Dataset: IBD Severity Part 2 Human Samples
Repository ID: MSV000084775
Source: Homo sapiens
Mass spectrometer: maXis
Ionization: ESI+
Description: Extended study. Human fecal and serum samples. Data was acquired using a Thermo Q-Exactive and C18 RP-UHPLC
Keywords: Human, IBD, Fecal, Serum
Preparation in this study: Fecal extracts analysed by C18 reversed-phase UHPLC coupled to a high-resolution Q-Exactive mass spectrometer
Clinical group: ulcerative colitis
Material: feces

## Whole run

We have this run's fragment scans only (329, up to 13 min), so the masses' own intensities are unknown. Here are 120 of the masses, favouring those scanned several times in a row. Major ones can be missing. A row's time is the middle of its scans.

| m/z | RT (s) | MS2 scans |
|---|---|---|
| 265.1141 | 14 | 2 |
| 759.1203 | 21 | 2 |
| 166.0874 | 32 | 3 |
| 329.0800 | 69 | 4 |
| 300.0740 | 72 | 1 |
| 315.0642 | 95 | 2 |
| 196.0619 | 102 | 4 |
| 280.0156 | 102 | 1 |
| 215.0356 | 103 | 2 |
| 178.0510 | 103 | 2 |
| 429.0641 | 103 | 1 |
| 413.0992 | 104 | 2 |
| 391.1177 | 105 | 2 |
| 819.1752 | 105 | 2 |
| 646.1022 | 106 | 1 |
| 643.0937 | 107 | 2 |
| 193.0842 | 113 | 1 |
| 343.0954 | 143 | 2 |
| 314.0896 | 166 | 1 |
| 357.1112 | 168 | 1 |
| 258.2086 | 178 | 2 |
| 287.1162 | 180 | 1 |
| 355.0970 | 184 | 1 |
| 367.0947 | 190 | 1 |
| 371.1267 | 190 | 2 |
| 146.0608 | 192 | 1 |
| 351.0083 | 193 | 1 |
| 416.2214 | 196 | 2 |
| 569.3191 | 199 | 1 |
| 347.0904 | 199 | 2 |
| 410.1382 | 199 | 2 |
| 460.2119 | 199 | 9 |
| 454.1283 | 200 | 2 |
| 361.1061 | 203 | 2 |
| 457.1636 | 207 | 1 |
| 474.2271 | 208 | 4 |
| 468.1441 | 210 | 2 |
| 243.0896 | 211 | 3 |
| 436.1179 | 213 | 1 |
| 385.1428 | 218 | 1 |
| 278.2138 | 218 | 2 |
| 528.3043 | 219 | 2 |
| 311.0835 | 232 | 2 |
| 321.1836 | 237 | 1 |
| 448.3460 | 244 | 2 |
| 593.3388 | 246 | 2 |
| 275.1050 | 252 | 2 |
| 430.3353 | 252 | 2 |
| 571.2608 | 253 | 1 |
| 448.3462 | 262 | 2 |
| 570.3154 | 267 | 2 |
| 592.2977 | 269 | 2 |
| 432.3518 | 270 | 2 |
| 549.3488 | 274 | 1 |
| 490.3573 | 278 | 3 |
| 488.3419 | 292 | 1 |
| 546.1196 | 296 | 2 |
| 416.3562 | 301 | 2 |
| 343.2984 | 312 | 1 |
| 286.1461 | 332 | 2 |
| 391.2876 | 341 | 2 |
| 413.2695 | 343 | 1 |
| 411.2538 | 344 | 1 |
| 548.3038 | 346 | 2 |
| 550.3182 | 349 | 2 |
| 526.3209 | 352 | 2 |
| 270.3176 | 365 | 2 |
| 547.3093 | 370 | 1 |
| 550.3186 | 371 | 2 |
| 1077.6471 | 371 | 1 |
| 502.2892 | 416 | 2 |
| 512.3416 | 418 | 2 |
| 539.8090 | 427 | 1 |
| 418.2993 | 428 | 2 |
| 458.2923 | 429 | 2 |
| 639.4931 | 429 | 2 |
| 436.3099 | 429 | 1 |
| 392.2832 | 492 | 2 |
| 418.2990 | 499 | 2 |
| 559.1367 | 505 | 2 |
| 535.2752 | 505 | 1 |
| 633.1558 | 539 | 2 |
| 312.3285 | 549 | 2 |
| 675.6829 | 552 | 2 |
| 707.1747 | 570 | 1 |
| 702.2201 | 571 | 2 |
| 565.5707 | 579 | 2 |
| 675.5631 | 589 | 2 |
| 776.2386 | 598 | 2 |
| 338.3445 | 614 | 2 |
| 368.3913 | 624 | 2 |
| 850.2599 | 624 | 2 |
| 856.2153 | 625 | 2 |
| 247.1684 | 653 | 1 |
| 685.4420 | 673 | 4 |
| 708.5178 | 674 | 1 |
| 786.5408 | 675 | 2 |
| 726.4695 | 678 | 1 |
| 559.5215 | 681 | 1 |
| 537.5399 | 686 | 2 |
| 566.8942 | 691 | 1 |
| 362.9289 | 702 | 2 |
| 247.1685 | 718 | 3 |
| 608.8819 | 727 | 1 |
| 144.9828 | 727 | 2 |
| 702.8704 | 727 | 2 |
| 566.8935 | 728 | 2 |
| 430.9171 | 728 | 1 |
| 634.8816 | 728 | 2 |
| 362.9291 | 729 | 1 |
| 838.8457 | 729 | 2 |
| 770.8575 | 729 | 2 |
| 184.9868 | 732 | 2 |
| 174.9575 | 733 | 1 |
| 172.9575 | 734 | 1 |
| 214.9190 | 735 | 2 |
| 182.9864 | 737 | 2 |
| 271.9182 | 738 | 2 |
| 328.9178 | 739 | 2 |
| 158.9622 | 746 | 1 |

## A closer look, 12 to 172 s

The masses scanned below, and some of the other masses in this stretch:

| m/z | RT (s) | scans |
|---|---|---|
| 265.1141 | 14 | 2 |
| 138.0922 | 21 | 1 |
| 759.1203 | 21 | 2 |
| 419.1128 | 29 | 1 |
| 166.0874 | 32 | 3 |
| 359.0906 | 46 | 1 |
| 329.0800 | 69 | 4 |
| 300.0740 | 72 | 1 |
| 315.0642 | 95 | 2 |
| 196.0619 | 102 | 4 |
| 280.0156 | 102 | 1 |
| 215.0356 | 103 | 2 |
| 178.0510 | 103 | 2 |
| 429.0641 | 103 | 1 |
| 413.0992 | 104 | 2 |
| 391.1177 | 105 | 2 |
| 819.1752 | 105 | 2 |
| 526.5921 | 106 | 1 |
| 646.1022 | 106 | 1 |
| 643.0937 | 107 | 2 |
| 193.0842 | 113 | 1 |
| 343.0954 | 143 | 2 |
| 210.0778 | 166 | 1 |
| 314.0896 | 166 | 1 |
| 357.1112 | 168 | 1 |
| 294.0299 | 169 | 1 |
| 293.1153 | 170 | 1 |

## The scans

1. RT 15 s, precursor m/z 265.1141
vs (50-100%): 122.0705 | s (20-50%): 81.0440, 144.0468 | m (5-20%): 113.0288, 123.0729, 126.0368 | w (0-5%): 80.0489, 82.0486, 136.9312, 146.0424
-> C12H17N4OS, seen as [M]+. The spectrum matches Thiamine, Cc1ncc(C[n+]2csc(CCO)c2C)c(=N)[nH]1 (MSI level 2). Class: Organoheterocyclic compounds > Diazines.
Annotated peaks:
- 144.0468 C6H10NOS+ (C6H7N3 lost)
- 126.0368 C6H8NS+ (C6H9N3O lost)
- 122.0705 C6H8N3+ (piece *Cc1cnc(C)[nH]c1=N)
- 81.0440 C4H5N2+ (C8H12N2OS lost)
- 80.0489 C5H6N+ (C7H11N3OS lost)

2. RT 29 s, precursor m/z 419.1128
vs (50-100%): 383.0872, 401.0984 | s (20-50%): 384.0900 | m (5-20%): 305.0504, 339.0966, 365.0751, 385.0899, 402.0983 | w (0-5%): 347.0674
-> Best ion formula, uncertain: C19H19N2O9+.
Annotated peaks:
- 401.0984 C19H17N2O8+ (H2O lost)
- 383.0872 C19H15N2O7+ (2 H2O lost)
- 365.0751 C19H13N2O6+ (3 H2O lost)
- 339.0966 C18H15N2O5+ (CH4O4 lost)

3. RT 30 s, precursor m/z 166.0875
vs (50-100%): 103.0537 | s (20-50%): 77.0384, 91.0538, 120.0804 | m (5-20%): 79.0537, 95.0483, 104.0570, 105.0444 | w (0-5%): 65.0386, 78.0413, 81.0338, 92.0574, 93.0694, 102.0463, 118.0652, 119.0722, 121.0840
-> C9H11NO2, seen as [M+H]+. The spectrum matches Phenylalanine, NC(Cc1ccccc1)C(=O)O (MSI level 2). Compound class: Organic acids and derivatives / Carboxylic acids and derivatives.
Annotated peaks:
- 120.0804 C8H10N+ phenylalanine immonium
- 118.0652 C8H8N+ (CH4O2 lost)
- 103.0537 C8H7+ (CH5NO2 lost)
- 93.0694 C7H9+ (piece *Cc1ccccc1)
- 91.0538 C7H7+ benzyl/tropylium
- 79.0537 C6H7+ (piece *c1ccccc1)
- 77.0384 C6H5+ phenyl

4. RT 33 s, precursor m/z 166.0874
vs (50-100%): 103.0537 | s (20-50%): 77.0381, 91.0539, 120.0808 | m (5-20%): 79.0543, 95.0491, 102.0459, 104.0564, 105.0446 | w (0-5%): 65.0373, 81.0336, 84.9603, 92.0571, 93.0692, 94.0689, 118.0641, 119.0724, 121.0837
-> Phenylalanine, C9H11NO2, [M+H]+, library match (level 2). SMILES NC(Cc1ccccc1)C(=O)O. Class: Organic acids and derivatives > Carboxylic acids and derivatives.
Annotated peaks:
- 120.0808 C8H10N+ phenylalanine immonium
- 118.0641 C8H8N+ (CH4O2 lost)
- 103.0537 C8H7+ (CH5NO2 lost)
- 93.0692 C7H9+ (piece *Cc1ccccc1)
- 91.0539 C7H7+ benzyl/tropylium
- 79.0543 C6H7+ (piece *c1ccccc1)
- 77.0381 C6H5+ phenyl

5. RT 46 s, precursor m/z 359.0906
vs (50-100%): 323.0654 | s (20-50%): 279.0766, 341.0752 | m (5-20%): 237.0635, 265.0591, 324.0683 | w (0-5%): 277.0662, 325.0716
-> C17H15N2O7+; most likely C17H14N2O7 as [M+H]+. No structure assigned.
Annotated peaks:
- 341.0752 C17H13N2O6+ (H2O lost)
- 323.0654 C17H11N2O5+ (2 H2O lost)
- 279.0766 C16H11N2O3+ (CH4O4 lost)
- 265.0591 C15H9N2O3+ (C2H6O4 lost)

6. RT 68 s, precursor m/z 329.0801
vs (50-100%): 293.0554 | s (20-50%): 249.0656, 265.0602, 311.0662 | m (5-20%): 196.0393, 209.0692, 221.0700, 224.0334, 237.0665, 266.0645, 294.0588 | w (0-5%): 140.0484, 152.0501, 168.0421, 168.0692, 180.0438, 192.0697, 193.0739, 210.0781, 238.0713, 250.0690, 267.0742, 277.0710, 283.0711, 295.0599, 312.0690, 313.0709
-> C16H13N2O6+; most likely C16H12N2O6 as [M+H]+. No structure assigned.
Annotated peaks:
- 311.0662 C16H11N2O5+ (H2O lost)
- 293.0554 C16H9N2O4+ (2 H2O lost)
- 283.0711 C15H11N2O4+ (CH2O2 lost)
- 265.0602 C15H9N2O3+ (CH2O2 + H2O lost)
- 249.0656 C15H9N2O2+ (CH4O4 lost)
- 221.0700 C14H9N2O+ (C2H4O5 lost)
- 209.0692 C13H9N2O+ (C3H4O5 lost)
Structure candidates for C16H12N2O6 [M+H]+, most likely first:
- Actinocin, Cc1c2oc3c(C)ccc(C(=O)O)c3nc-2c(C(=O)O)c(N)c1=O 0.11
- none of these 0.89

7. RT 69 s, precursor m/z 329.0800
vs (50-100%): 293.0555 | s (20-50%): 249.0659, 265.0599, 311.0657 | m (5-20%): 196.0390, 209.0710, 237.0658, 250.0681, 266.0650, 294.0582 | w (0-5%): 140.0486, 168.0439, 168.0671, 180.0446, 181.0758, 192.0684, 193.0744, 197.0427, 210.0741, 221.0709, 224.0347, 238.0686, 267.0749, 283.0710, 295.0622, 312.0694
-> C16H13N2O6+; most likely C16H12N2O6 as [M+H]+. No structure assigned.
Annotated peaks:
- 311.0657 C16H11N2O5+ (H2O lost)
- 293.0555 C16H9N2O4+ (2 H2O lost)
- 265.0599 C15H9N2O3+ (CH2O2 + H2O lost)
- 249.0659 C15H9N2O2+ (CH4O4 lost)
- 237.0658 C14H9N2O2+ (C2H4O4 lost)
- 209.0710 C13H9N2O+ (C3H4O5 lost)
Structure candidates for C16H12N2O6 [M+H]+, most likely first:
- Actinocin, Cc1c2oc3c(C)ccc(C(=O)O)c3nc-2c(C(=O)O)c(N)c1=O 0.11
- none of these 0.89

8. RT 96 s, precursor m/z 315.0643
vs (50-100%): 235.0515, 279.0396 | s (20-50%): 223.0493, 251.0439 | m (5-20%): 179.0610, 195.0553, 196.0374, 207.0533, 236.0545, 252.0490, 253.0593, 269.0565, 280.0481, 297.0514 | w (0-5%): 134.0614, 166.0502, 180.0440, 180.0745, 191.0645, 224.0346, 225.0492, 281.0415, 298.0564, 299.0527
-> C15H11N2O6+; most likely C15H10N2O6 as [M+H]+. No structure assigned.
Annotated peaks:
- 280.0481 C15H8N2O4+•
- 253.0593 C14H9N2O3+ (CH2O3 lost)
- 223.0493 C13H7N2O2+ (C2H4O4 lost)
- 195.0553 C12H7N2O+ (C3H4O5 lost)

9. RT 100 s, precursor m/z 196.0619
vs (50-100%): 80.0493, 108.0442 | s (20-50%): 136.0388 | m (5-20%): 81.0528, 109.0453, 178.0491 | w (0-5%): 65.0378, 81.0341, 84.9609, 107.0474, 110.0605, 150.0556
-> The ion is C9H10NO4+. Class: Benzene and substituted derivatives.
Annotated peaks:
- 178.0491 C9H8NO3+ (H2O lost)
- 136.0388 C7H6NO2+ (C2H4O2 lost)
- 108.0442 C6H6NO+ (C3H4O3 lost)
- 80.0493 C5H6N+ (C4H4O4 lost)

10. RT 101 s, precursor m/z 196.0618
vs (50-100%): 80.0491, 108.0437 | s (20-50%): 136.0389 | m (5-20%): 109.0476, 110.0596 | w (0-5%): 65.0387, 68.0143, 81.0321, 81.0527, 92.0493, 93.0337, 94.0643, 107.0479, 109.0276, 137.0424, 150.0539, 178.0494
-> The ion is C9H10NO4+. Class: Benzene and substituted derivatives.
Annotated peaks:
- 136.0389 C7H6NO2+ (C2H4O2 lost)
- 110.0596 C6H8NO+ (C3H2O3 lost)
- 108.0437 C6H6NO+ (C3H4O3 lost)
- 80.0491 C5H6N+ (C4H4O4 lost)

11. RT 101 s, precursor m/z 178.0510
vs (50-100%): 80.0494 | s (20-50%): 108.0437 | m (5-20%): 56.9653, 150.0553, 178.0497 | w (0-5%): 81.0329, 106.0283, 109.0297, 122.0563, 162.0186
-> The ion is C9H8NO3+.
Annotated peaks:
- 178.0497 C9H8NO3+ precursor
- 150.0553 C8H8NO2+ (CO lost)
- 108.0437 C6H6NO+ (C3H2O2 lost)
- 106.0283 C6H4NO+ (C3H4O2 lost)
- 80.0494 C5H6N+ (C4H2O3 lost)

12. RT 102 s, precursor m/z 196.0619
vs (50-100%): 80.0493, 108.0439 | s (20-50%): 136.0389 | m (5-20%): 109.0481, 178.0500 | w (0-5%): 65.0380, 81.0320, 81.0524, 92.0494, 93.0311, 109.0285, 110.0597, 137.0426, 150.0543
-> The ion is C9H10NO4+. Class: Benzene and substituted derivatives.
Annotated peaks:
- 178.0500 C9H8NO3+ (H2O lost)
- 136.0389 C7H6NO2+ (C2H4O2 lost)
- 108.0439 C6H6NO+ (C3H4O3 lost)
- 80.0493 C5H6N+ (C4H4O4 lost)

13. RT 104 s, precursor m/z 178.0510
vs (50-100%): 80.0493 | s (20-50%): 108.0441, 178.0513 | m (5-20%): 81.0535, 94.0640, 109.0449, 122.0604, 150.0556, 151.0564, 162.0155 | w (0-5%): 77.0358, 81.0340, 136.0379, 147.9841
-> C9H8NO3+; most likely C9H7NO3 as [M+H]+. No structure assigned. A better scan would help confirm this.
Annotated peaks:
- 178.0513 C9H8NO3+ precursor
- 136.0379 C7H6NO2+ (C2H2O lost)
- 122.0604 C7H8NO+ (C2O2 lost)
- 108.0441 C6H6NO+ (C3H2O2 lost)
- 94.0640 C6H8N+ (C3O3 lost)
- 81.0340 C5H5O+ (C4H3NO2 lost)
- 80.0493 C5H6N+ (C4H2O3 lost)
Structure candidates, most likely first:
- N-Acetyl Mesalazine, CC(=O)Nc1ccc(O)c(C(=O)O)c1 as [M+H-H2O]+ 0.13
- 4-acetamidosalicylic acid, CC(=O)Nc1ccc(C(=O)O)c(O)c1 as [M+H-H2O]+ 0.05
- 4-(furan-2-ylmethylidene)-2-methyl-1,3-oxazol-5-one, CC1=NC(=Cc2ccco2)C(=O)O1 as [M+H]+ 0.03
- 4-(furan-3-ylmethylidene)-2-methyl-1,3-oxazol-5-one, CC1=NC(=Cc2ccoc2)C(=O)O1 as [M+H]+ 0.03
- none of these 0.76

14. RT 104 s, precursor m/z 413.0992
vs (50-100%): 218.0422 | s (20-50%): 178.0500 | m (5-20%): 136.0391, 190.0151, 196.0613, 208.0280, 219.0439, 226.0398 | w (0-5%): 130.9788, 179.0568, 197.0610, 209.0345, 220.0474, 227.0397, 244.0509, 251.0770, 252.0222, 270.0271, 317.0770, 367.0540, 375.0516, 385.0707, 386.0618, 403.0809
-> The ion is C18H18N2NaO8+. Class: Benzene and substituted derivatives.
Annotated peaks:
- 218.0422 C9H9NNaO4+ (C9H9NO4 lost)
- 179.0568 C10H8N2Na+
- 178.0500 C9H8NO3+
- 136.0391 C7H6NO2+

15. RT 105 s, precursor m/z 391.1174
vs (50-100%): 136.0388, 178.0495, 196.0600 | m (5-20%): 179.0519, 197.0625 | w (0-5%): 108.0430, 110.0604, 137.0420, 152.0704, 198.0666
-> The ion is C18H19N2O8+. Class: Benzene and substituted derivatives.
Annotated peaks:
- 196.0600 C9H10NO4+ (C9H9NO4 lost)
- 178.0495 C9H8NO3+
- 152.0704 C8H10NO2+
- 136.0388 C7H6NO2+
- 108.0430 C6H6NO+

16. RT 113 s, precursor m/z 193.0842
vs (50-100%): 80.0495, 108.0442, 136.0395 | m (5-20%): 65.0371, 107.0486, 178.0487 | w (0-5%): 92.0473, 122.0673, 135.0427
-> No annotation.

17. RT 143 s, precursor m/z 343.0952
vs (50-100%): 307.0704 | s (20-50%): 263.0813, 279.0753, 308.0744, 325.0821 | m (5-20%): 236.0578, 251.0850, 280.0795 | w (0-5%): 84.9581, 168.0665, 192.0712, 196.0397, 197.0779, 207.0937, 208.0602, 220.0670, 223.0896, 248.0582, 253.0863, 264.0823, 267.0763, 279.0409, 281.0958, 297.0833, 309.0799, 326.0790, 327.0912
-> C17H15N2O6+; most likely C17H14N2O6 as [M+H]+. No structure assigned.
Annotated peaks:
- 325.0821 C17H13N2O5+ (H2O lost)
- 307.0704 C17H11N2O4+ (2 H2O lost)
- 279.0753 C16H11N2O3+ (CH2O2 + H2O lost)
- 263.0813 C16H11N2O2+ (CH4O4 lost)

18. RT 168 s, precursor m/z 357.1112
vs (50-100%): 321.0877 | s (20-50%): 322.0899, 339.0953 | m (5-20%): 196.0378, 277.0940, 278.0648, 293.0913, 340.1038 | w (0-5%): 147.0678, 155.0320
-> C18H17N2O6+; most likely C18H16N2O6 as [M+H]+. No structure assigned.

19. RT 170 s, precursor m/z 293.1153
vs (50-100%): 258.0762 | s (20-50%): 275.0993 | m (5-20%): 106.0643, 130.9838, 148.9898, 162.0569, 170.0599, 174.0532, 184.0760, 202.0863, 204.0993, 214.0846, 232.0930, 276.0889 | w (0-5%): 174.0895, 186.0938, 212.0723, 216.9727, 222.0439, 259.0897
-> Best ion formula, uncertain: C14H17N2O5+. This ion alone may not settle the call.
Annotated peaks:
- 258.0762 C14H12NO4+ (H2O + NH3 lost)
- 214.0846 C13H12NO2+ (CH5NO3 lost)
- 202.0863 C12H12NO2+ (C2H5NO3 lost)
- 184.0760 C12H10NO+ (C2H7NO4 lost)
- 170.0599 C11H8NO+ (C3H9NO4 lost)
- 106.0643 C7H8N+ (C7H9NO5 lost)

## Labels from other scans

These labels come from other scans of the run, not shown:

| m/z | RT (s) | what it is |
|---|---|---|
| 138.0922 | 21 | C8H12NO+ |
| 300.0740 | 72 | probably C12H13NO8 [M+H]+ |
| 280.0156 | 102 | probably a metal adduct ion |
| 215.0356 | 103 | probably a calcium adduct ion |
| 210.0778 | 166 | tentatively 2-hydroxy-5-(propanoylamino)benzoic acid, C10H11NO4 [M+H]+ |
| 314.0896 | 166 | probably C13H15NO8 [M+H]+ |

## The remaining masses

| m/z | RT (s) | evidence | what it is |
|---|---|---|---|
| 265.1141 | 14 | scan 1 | putatively Thiamine, C12H17N4OS [M]+ |
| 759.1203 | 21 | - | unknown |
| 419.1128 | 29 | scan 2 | tentatively C19H19N2O9+ |
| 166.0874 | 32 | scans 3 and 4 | putatively Phenylalanine, C9H11NO2 [M+H]+ |
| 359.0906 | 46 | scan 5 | probably C17H14N2O7 [M+H]+ |
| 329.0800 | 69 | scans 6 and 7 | probably C16H12N2O6 [M+H]+ |
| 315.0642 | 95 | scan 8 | probably C15H10N2O6 [M+H]+ |
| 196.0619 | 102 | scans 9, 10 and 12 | C9H10NO4+ |
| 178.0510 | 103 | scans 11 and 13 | probably C9H7NO3 [M+H]+ |
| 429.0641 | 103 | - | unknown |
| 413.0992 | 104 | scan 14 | C18H18N2NaO8+ |
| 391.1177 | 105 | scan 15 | C18H19N2O8+ |
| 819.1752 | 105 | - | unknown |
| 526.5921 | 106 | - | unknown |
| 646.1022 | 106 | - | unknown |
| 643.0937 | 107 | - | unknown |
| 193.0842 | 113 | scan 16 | unknown |
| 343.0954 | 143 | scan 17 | probably C17H14N2O6 [M+H]+ |
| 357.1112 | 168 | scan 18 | probably C18H16N2O6 [M+H]+ |
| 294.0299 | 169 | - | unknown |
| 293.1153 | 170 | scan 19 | tentatively C14H17N2O5+ |